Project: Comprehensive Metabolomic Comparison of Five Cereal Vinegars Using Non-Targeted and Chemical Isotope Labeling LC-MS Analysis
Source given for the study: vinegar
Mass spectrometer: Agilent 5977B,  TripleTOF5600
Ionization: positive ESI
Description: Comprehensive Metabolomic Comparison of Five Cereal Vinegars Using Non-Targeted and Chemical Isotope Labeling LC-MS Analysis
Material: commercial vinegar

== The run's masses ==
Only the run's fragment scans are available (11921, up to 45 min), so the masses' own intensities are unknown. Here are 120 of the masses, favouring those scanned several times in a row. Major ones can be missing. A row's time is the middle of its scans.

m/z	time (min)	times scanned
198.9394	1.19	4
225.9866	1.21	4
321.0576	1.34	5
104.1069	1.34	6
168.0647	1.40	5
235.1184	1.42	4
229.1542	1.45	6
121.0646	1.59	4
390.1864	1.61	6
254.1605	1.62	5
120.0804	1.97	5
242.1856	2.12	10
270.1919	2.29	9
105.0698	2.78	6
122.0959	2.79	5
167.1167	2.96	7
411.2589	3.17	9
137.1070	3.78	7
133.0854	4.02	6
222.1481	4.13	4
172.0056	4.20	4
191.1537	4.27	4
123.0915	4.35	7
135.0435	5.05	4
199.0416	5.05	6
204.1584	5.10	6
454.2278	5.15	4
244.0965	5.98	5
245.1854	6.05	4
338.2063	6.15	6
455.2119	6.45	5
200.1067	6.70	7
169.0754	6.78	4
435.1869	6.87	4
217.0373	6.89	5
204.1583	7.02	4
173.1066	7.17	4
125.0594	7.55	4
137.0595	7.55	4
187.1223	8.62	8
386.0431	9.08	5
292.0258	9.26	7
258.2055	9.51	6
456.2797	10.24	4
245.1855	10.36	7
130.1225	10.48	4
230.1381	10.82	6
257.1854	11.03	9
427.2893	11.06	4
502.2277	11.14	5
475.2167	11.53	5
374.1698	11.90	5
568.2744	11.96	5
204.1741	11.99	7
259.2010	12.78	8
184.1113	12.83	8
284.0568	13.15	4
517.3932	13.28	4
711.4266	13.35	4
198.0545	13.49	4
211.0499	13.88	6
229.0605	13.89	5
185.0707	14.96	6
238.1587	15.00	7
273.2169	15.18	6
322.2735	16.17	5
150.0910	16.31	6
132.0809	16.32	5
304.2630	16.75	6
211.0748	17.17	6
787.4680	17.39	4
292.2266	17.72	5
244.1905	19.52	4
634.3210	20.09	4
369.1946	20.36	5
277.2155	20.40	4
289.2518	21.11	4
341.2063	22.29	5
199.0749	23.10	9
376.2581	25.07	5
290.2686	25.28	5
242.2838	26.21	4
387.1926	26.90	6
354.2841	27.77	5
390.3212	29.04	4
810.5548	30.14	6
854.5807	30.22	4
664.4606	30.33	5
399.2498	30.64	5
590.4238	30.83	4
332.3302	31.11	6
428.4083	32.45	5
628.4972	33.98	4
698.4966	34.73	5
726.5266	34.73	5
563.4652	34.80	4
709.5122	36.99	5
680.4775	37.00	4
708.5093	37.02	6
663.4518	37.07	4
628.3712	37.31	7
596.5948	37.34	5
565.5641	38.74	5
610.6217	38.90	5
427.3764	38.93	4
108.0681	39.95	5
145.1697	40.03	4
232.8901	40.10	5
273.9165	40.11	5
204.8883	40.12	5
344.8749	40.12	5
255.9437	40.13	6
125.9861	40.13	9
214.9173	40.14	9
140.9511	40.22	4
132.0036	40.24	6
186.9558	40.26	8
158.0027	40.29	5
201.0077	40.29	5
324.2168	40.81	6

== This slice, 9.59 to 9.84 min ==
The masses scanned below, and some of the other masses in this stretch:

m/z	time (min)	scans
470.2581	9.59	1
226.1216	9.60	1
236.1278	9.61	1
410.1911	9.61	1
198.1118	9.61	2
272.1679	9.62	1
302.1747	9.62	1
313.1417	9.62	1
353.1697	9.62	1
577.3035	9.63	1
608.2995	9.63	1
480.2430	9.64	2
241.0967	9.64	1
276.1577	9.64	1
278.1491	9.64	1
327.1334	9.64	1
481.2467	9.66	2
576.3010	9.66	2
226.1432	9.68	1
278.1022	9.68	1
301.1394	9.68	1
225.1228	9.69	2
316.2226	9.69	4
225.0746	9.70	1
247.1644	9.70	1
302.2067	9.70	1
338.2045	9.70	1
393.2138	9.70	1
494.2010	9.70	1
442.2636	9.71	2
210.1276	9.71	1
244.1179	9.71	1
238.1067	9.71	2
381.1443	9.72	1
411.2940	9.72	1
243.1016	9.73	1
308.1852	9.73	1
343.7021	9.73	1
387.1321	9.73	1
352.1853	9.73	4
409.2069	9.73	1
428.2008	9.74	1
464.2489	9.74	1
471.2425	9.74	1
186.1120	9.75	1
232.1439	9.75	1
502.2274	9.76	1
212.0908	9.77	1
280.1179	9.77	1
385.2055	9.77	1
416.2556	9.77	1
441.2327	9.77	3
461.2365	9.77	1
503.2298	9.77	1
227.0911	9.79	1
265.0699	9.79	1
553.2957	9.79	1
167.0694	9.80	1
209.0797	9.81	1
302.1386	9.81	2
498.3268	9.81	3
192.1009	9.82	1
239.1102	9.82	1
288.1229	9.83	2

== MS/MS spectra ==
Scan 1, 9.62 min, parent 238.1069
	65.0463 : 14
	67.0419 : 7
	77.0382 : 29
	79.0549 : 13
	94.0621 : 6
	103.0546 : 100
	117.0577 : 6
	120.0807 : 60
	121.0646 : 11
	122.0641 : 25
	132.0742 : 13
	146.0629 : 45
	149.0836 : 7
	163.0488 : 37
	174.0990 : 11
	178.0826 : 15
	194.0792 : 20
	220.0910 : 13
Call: Likely formula C12H15NO4 ([M+H]+, ion C12H16NO4+).
Peak assignments: 77.0382 = C6H5+ | 79.0549 = C6H7+ | 103.0546 = C8H7+ | 120.0807 = C8H10N+ | 121.0646 = C8H9O+
Candidates for C12H15NO4 [M+H]+, with the chance of each: N-lactoyl-phenylalanine, CC(O)C(=O)NC(Cc1ccccc1)C(=O)O 10% | methyl (2S)-2-(methoxycarbonylamino)-3-phenylpropanoate, COC(=O)NC(Cc1ccccc1)C(=O)OC 10% | something else 80%

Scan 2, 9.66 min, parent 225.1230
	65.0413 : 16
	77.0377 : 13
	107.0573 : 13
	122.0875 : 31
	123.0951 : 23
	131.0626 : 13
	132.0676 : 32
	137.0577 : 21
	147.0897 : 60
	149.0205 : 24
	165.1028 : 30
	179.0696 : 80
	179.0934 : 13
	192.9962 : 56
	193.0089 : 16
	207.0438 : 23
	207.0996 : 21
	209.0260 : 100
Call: Tentative composition C11H17N2O3+. Some main peaks are unassigned, so the spectrum may be mixed.

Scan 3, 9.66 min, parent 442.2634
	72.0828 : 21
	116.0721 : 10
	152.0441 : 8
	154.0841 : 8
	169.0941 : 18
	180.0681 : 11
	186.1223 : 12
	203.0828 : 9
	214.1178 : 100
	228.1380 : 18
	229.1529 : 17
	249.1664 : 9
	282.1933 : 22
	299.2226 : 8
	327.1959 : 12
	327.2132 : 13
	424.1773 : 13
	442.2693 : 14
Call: Likely formula C20H35N5O6 ([M+H]+, ion C20H36N5O6+).
Peak assignments: 180.0681 = C12H8N2+• | 203.0828 = C11H11N2O2+ | 214.1178 = C9H16N3O3+ | 228.1380 = C15H18NO+ | 327.1959 = C19H25N3O2+• | 442.2693 = C20H36N5O6+ precursor

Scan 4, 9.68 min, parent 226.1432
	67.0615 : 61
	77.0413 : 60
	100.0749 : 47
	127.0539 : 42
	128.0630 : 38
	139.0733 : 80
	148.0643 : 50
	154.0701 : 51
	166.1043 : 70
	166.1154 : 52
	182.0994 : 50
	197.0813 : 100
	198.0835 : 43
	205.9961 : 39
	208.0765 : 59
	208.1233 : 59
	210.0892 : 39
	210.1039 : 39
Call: Tentative composition C12H20NO3+. Some main peaks are unassigned, so the spectrum may be mixed.

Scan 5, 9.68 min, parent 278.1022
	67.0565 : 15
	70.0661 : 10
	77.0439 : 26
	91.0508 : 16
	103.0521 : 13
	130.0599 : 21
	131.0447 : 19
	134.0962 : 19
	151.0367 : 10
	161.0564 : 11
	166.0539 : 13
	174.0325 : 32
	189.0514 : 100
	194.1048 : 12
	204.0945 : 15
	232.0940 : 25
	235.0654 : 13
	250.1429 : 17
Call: Tentative composition C14H16NO5+. Some main peaks are unassigned, so the spectrum may be mixed.

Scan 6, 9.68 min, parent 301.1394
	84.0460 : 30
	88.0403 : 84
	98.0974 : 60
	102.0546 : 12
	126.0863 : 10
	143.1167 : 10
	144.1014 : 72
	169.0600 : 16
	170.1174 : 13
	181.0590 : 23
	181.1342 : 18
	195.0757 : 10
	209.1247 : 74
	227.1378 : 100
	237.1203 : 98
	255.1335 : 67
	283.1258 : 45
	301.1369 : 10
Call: Tentative composition C13H21N2O6+.
Peak assignments: 88.0403 = C3H6NO2+ | 98.0974 = C6H12N+ | 102.0546 = C4H8NO2+ | 144.1014 = C7H14NO2+ | 169.0600 = C7H9N2O3+ | 170.1174 = C9H16NO2+ | 181.1342 = C10H17N2O+ | 195.0757 = C9H11N2O3+ | 227.1378 = C11H19N2O3+ (C2H2O3 lost) | 255.1335 = C12H19N2O4+ (CH2O2 lost) | 301.1369 = C13H21N2O6+ precursor

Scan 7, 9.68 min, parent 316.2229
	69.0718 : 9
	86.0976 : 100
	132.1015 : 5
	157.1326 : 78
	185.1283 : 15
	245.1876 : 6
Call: Likely formula C15H29N3O4 ([M+H]+, ion C15H30N3O4+).
Peak assignments: 86.0976 = C5H12N+ | 132.1015 = C6H14NO2+ | 157.1326 = C8H17N2O+ | 185.1283 = C9H17N2O2+ | 245.1876 = C12H25N2O3+ (C3H5NO lost)
Candidates for C15H29N3O4 [M+H]+, with the chance of each: Ala-Ile-Ile, CCC(C)C(NC(=O)C(NC(=O)C(C)N)C(C)CC)C(=O)O 8% | Ala-Ile-Leu, CCC(C)C(NC(=O)C(C)N)C(=O)NC(CC(C)C)C(=O)O 6% | Ala-Leu-Ile, CCC(C)C(NC(=O)C(CC(C)C)NC(=O)C(C)N)C(=O)O 5% | Ala-Leu-Leu, CC(C)CC(NC(=O)C(CC(C)C)NC(=O)C(C)N)C(=O)O 3% | something else 78%

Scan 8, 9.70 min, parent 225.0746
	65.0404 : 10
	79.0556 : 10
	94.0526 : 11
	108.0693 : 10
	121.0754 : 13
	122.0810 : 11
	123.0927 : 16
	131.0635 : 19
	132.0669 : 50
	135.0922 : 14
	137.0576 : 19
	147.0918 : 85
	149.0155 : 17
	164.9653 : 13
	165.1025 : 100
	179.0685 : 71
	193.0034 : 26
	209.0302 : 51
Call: Tentative composition C11H13O5+. The call may need more than this one scan. Some main peaks are unassigned, so the spectrum may be mixed.

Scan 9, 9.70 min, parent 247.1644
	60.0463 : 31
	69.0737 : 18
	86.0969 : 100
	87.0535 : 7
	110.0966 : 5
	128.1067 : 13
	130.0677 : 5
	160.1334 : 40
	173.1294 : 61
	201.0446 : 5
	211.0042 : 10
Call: Likely formula C11H22N2O4 ([M+H]+, ion C11H23N2O4+). Class: Carboxylic acids and derivatives.
Peak assignments: 86.0969 = C5H12N+ | 110.0966 = C7H12N+ | 128.1067 = C7H14NO+ | 160.1334 = C8H18NO2+ (C3H5NO2 lost) | 173.1294 = C8H17N2O2+ (C3H6O2 lost)
Candidates for C11H22N2O4 [M+H]+, with the chance of each: CCOC(=O)C(NC(=O)C(N)CO)C(C)CC (in silico) 19% | something else 81%

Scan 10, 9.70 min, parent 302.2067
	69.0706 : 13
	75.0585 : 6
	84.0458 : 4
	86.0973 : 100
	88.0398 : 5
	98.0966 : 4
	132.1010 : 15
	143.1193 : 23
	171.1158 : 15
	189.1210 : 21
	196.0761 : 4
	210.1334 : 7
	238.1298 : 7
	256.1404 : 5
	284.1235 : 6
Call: Likely formula C14H27N3O4 ([M+H]+, ion C14H28N3O4+). This scan alone may not settle the call.
Peak assignments: 69.0706 = C5H9+ | 86.0973 = C5H12N+ | 88.0398 = C3H6NO2+ | 98.0966 = C6H12N+ | 132.1010 = C6H14NO2+ | 171.1158 = C13H15+
Candidates for C14H27N3O4 [M+H]+, with the chance of each: Gly-Ile-Ile, CCC(C)C(NC(=O)C(NC(=O)CN)C(C)CC)C(=O)O 14% | Gly-Leu-Ile, CCC(C)C(NC(=O)C(CC(C)C)NC(=O)CN)C(=O)O 4% | Gly-Ile-Leu, CCC(C)C(NC(=O)CN)C(=O)NC(CC(C)C)C(=O)O 3% | something else 79%

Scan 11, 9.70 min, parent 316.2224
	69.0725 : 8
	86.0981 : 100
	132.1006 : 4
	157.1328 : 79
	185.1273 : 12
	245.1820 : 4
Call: Ion formula C15H30N3O4+; adduct and structure open. This scan alone may not settle the call. Some main peaks are unassigned, so the spectrum may be mixed.

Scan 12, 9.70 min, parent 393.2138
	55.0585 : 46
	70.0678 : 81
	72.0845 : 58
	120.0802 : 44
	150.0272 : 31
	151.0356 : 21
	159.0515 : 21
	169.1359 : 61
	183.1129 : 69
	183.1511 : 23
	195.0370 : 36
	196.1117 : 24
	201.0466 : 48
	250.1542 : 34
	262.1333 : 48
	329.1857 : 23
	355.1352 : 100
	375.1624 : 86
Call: Tentative composition C19H29N4O5+. This scan alone may not settle the call.

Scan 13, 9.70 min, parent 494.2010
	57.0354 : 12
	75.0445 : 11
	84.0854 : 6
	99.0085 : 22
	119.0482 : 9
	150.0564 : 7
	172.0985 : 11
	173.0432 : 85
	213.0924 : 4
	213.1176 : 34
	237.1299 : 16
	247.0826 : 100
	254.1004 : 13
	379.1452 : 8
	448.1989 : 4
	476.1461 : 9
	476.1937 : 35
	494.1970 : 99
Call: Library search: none. Formula: undetermined. Losses from the precursor: H2O to 476.1937. Fragments with one fitting formula: 99.0085 C4H3O3+, 75.0445 C3H7O2+.

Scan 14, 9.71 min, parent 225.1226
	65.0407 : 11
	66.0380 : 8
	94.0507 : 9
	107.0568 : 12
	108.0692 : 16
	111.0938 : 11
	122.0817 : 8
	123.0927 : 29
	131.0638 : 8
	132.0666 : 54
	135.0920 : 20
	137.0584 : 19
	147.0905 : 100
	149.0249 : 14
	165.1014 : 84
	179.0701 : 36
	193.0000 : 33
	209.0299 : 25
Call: Tentative composition C11H17N2O3+. The call may need more than this one scan.
Peak assignments: 94.0507 = C2H8NO3+ | 108.0692 = C6H8N2+• | 122.0817 = C4H12NO3+ | 123.0927 = C7H11N2+ | 132.0666 = C5H10NO3+ (C6H7N lost) | 135.0920 = C8H11N2+ (C3H6O3 lost) | 165.1014 = C9H13N2O+ (C2H4O2 lost) | 179.0701 = C10H11O3+ (CH6N2 lost)

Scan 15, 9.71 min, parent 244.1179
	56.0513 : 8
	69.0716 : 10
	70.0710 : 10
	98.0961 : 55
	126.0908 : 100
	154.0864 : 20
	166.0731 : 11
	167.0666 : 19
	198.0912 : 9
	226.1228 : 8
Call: Tentative composition C11H18NO5+. Another ion of the same compound would help confirm this.
Peak assignments: 154.0864 = C8H12NO2+ (C3H6O3 lost)

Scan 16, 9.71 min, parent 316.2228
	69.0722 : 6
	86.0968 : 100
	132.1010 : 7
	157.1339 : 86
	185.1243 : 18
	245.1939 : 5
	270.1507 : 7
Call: Likely formula C15H29N3O4 ([M+H]+, ion C15H30N3O4+).
Peak assignments: 86.0968 = C5H12N+ | 132.1010 = C6H14NO2+ | 157.1339 = C8H17N2O+
Candidates for C15H29N3O4 [M+H]+, with the chance of each: Ala-Ile-Ile, CCC(C)C(NC(=O)C(NC(=O)C(C)N)C(C)CC)C(=O)O 8% | Ala-Ile-Leu, CCC(C)C(NC(=O)C(C)N)C(=O)NC(CC(C)C)C(=O)O 6% | Ala-Leu-Ile, CCC(C)C(NC(=O)C(CC(C)C)NC(=O)C(C)N)C(=O)O 5% | Ala-Leu-Leu, CC(C)CC(NC(=O)C(CC(C)C)NC(=O)C(C)N)C(=O)O 3% | something else 78%

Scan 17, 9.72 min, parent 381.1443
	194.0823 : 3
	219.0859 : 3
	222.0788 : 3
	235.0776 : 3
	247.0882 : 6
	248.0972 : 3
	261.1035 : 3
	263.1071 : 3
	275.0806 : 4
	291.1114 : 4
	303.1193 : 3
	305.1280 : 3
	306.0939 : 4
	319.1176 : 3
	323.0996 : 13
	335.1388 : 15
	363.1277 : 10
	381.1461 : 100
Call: Tentative composition C21H21N2O5+. This scan alone may not settle the call.

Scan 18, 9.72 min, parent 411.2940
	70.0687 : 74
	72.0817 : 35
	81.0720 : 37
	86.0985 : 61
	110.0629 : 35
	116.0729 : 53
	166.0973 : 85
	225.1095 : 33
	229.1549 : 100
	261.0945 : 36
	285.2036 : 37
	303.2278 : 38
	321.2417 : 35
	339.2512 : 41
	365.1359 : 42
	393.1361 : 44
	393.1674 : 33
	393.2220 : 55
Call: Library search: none. Formula: undetermined. Fragments with one fitting formula: 72.0817 C4H10N+.

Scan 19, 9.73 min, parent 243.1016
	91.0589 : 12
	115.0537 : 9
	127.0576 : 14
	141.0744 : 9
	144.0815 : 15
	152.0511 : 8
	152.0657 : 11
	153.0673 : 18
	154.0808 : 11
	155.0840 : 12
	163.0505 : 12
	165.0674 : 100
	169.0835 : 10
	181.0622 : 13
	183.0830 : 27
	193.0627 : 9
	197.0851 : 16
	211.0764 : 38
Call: Ion formula C15H15O3+; adduct and structure open. Some main peaks are unassigned, so the spectrum may be mixed.

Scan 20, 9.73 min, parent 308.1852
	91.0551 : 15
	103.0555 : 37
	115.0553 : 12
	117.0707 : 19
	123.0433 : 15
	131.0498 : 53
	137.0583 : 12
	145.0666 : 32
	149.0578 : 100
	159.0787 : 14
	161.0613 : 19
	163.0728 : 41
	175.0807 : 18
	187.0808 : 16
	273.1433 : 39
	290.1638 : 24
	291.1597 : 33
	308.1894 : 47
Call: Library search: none. Formula: undetermined. Losses from the precursor: NH3 to 291.1597. Fragments with one fitting formula: 117.0707 C9H9+, 115.0553 C9H7+, 91.0551 C7H7+. Commonly read as 91.0551 (benzyl or tropylium), though other structures fit.

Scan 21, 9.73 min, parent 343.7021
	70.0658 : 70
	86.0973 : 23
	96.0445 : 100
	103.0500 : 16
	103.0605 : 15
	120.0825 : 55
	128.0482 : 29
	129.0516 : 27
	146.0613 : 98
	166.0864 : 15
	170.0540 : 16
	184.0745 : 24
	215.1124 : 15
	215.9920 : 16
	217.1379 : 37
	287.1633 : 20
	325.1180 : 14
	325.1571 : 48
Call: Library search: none. Formula: undetermined. Fragments with one fitting formula: 103.0500 C3H7N2O2+, 86.0973 C5H12N+, 70.0658 C4H8N+. Commonly read as 70.0658 (proline immonium), though other structures fit.

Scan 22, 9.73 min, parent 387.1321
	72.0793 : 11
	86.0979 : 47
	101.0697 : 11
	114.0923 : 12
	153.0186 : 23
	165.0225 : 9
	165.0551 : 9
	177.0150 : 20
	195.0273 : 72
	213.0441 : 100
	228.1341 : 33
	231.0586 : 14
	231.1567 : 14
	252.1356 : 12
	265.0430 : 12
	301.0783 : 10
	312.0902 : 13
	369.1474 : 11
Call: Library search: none. Formula: undetermined. Fragments with one fitting formula: 114.0923 C6H12NO+.

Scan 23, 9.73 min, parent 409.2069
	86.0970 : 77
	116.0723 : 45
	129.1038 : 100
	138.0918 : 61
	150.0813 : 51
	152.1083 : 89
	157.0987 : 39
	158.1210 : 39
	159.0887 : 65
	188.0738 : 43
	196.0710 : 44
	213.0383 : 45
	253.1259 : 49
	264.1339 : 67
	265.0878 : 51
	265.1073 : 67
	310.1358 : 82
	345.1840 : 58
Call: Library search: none. Formula: undetermined. Fragments with one fitting formula: 86.0970 C5H12N+. Commonly read as 86.0970 (leucine or isoleucine immonium), though other structures fit.

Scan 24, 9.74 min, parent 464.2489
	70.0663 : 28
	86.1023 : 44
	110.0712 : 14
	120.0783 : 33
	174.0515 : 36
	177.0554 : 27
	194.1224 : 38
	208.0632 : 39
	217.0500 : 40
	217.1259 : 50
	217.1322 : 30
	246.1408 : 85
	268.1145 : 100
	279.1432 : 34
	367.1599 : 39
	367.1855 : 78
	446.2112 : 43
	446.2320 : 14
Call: Appears at about the same time as scan 3, and together they fit one molecule, C20H35N5O6, as [M+H]+ there and [M+Na]+ here. The ion is then C20H35N5NaO6+.
Peak assignments: 70.0663 = C4H8N+ | 110.0712 = C5H8N3+ | 120.0783 = C6H11NNa+ | 177.0554 = C10H9O3+ | 217.1259 = C6H18N4NaO3+ | 279.1432 = C11H20N4NaO3+

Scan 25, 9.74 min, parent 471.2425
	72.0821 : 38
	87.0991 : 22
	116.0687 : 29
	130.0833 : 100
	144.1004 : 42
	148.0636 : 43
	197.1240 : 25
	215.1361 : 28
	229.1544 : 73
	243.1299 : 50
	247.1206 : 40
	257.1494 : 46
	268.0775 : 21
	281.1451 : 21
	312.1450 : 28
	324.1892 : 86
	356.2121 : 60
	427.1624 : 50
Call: Tentative composition C21H35N4O8+. The call may need more than this one scan.
Peak assignments: 148.0636 = C8H8N2O+• | 197.1240 = C5H17N4O4+ | 229.1544 = C11H21N2O3+ | 243.1299 = C6H19N4O6+ | 257.1494 = C12H21N2O4+ | 268.0775 = C7H14N3O8+ | 281.1451 = C9H21N4O6+ | 312.1450 = C15H22NO6+

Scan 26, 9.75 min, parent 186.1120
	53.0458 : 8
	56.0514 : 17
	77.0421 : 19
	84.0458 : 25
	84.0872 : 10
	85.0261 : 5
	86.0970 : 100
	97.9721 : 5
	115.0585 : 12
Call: Likely formula C9H15NO3 ([M+H]+, ion C9H16NO3+).
Peak assignments: 86.0970 = C5H12N+

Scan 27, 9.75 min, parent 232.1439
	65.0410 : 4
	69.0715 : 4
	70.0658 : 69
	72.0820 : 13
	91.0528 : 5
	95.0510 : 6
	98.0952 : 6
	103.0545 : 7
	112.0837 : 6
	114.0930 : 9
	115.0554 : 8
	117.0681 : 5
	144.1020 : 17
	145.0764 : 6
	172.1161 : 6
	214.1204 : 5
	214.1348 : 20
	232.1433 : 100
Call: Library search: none. Ranked ion formulas (unconfirmed): C13H18N3O+, score 0.84. Top candidate: [M+H]+ of C13H17N3O. Assuming C13H18N3O+: fragment formulas: 214.1348 C13H16N3+, 145.0764 C9H9N2+, 115.0554 C9H7+, 103.0545 C8H7+, 72.0820 C4H10N+, 70.0658 C4H8N+. Losses from the precursor: H2O to 214.1348.

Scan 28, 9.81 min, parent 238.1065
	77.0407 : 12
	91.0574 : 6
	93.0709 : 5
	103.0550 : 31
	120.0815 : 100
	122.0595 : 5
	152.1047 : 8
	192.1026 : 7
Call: Likely formula C12H15NO4 ([M+H]+, ion C12H16NO4+). Class: Carboxylic acids and derivatives.
Peak assignments: 93.0709 = C7H9+ | 103.0550 = C8H7+ | 120.0815 = C8H10N+ | 122.0595 = C7H8NO+ | 192.1026 = C11H14NO2+ (CH2O2 lost)

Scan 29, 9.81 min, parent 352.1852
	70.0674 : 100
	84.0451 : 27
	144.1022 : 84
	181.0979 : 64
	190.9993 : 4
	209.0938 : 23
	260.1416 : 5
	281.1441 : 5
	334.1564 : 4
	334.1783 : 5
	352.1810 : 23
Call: Likely formula C17H25N3O5 ([M+H]+, ion C17H26N3O5+).
Peak assignments: 84.0451 = C4H6NO+ | 144.1022 = C7H14NO2+ | 181.0979 = C9H13N2O2+ | 334.1783 = C17H24N3O4+ (H2O lost)
Candidates for C17H25N3O5 [M+H]+, with the chance of each: CCOC(=O)C1CCCN1C(=O)C1CCCN1C(=O)C1CCC(=O)N1 (in silico) 19% | something else 81%

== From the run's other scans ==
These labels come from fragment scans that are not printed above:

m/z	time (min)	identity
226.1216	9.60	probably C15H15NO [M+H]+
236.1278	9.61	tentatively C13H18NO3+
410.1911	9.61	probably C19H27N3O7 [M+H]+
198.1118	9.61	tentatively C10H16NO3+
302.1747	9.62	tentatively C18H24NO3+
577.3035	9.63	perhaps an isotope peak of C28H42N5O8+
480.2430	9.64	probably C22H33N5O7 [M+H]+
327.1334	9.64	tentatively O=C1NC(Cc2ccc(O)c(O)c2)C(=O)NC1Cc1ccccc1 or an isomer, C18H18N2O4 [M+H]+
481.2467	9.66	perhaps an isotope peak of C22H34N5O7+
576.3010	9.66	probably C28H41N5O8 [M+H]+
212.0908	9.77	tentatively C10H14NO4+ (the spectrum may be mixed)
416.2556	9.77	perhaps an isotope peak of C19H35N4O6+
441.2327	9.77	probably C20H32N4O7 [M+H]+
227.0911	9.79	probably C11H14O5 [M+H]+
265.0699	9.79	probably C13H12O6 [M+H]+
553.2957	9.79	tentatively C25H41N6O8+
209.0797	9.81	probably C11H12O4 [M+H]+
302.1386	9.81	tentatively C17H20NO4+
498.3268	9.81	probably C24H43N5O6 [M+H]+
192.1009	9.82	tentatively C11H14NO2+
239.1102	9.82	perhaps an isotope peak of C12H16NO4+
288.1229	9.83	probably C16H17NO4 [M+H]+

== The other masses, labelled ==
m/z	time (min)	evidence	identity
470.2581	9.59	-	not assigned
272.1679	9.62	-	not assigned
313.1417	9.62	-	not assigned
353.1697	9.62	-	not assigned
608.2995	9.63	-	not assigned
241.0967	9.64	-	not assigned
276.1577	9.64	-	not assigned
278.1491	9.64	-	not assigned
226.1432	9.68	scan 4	tentatively C12H20NO3+ (the spectrum may be mixed)
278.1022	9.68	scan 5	tentatively C14H16NO5+ (the spectrum may be mixed)
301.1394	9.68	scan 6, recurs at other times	tentatively C13H21N2O6+ (perhaps background, or a peak's tail)
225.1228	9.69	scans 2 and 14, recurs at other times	tentatively C11H17N2O3+ (the spectrum may be mixed) (perhaps background, or a peak's tail)
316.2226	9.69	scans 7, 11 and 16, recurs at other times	probably C15H29N3O4 [M+H]+ (perhaps background, or a peak's tail)
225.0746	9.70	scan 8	tentatively C11H13O5+ (the spectrum may be mixed)
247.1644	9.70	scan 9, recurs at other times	probably C11H22N2O4 [M+H]+ (perhaps background, or a peak's tail)
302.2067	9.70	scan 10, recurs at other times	probably C14H27N3O4 [M+H]+ (perhaps background, or a peak's tail)
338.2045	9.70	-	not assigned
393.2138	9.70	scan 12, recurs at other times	tentatively C19H29N4O5+ (perhaps background, or a peak's tail)
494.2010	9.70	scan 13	not assigned
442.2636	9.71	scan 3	probably C20H35N5O6 [M+H]+
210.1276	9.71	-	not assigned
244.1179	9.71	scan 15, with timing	probably [M+NH4]+ of the molecule that gives 227.0911 (C11H14O5)
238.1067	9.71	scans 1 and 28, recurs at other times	probably C12H15NO4 [M+H]+ (perhaps background, or a peak's tail)
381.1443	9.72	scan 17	tentatively C21H21N2O5+
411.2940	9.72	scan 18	not assigned
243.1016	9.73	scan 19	probably C15H15O3+ (the spectrum may be mixed)
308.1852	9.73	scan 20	not assigned
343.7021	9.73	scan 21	not assigned
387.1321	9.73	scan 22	not assigned
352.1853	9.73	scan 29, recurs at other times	probably C17H25N3O5 [M+H]+ (perhaps background, or a peak's tail)
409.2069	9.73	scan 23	not assigned
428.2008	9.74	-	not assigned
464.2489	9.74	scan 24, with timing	probably [M+Na]+ of the molecule that gives 442.2636 (C20H35N5O6)
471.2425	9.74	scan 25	tentatively C21H35N4O8+
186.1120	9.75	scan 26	probably C9H15NO3 [M+H]+
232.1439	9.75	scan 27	not assigned
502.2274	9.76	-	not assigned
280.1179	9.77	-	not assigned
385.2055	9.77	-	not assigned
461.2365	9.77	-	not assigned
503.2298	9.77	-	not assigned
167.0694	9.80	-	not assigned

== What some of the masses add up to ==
- At 9.71 min, 2 masses probably come from one molecule, C20H35N5O6: 442.2636 [M+H]+ and 464.2489 [M+Na]+.
- At 9.79 min, 2 masses probably come from one molecule, C11H14O5: 227.0911 [M+H]+ and 244.1179 [M+NH4]+.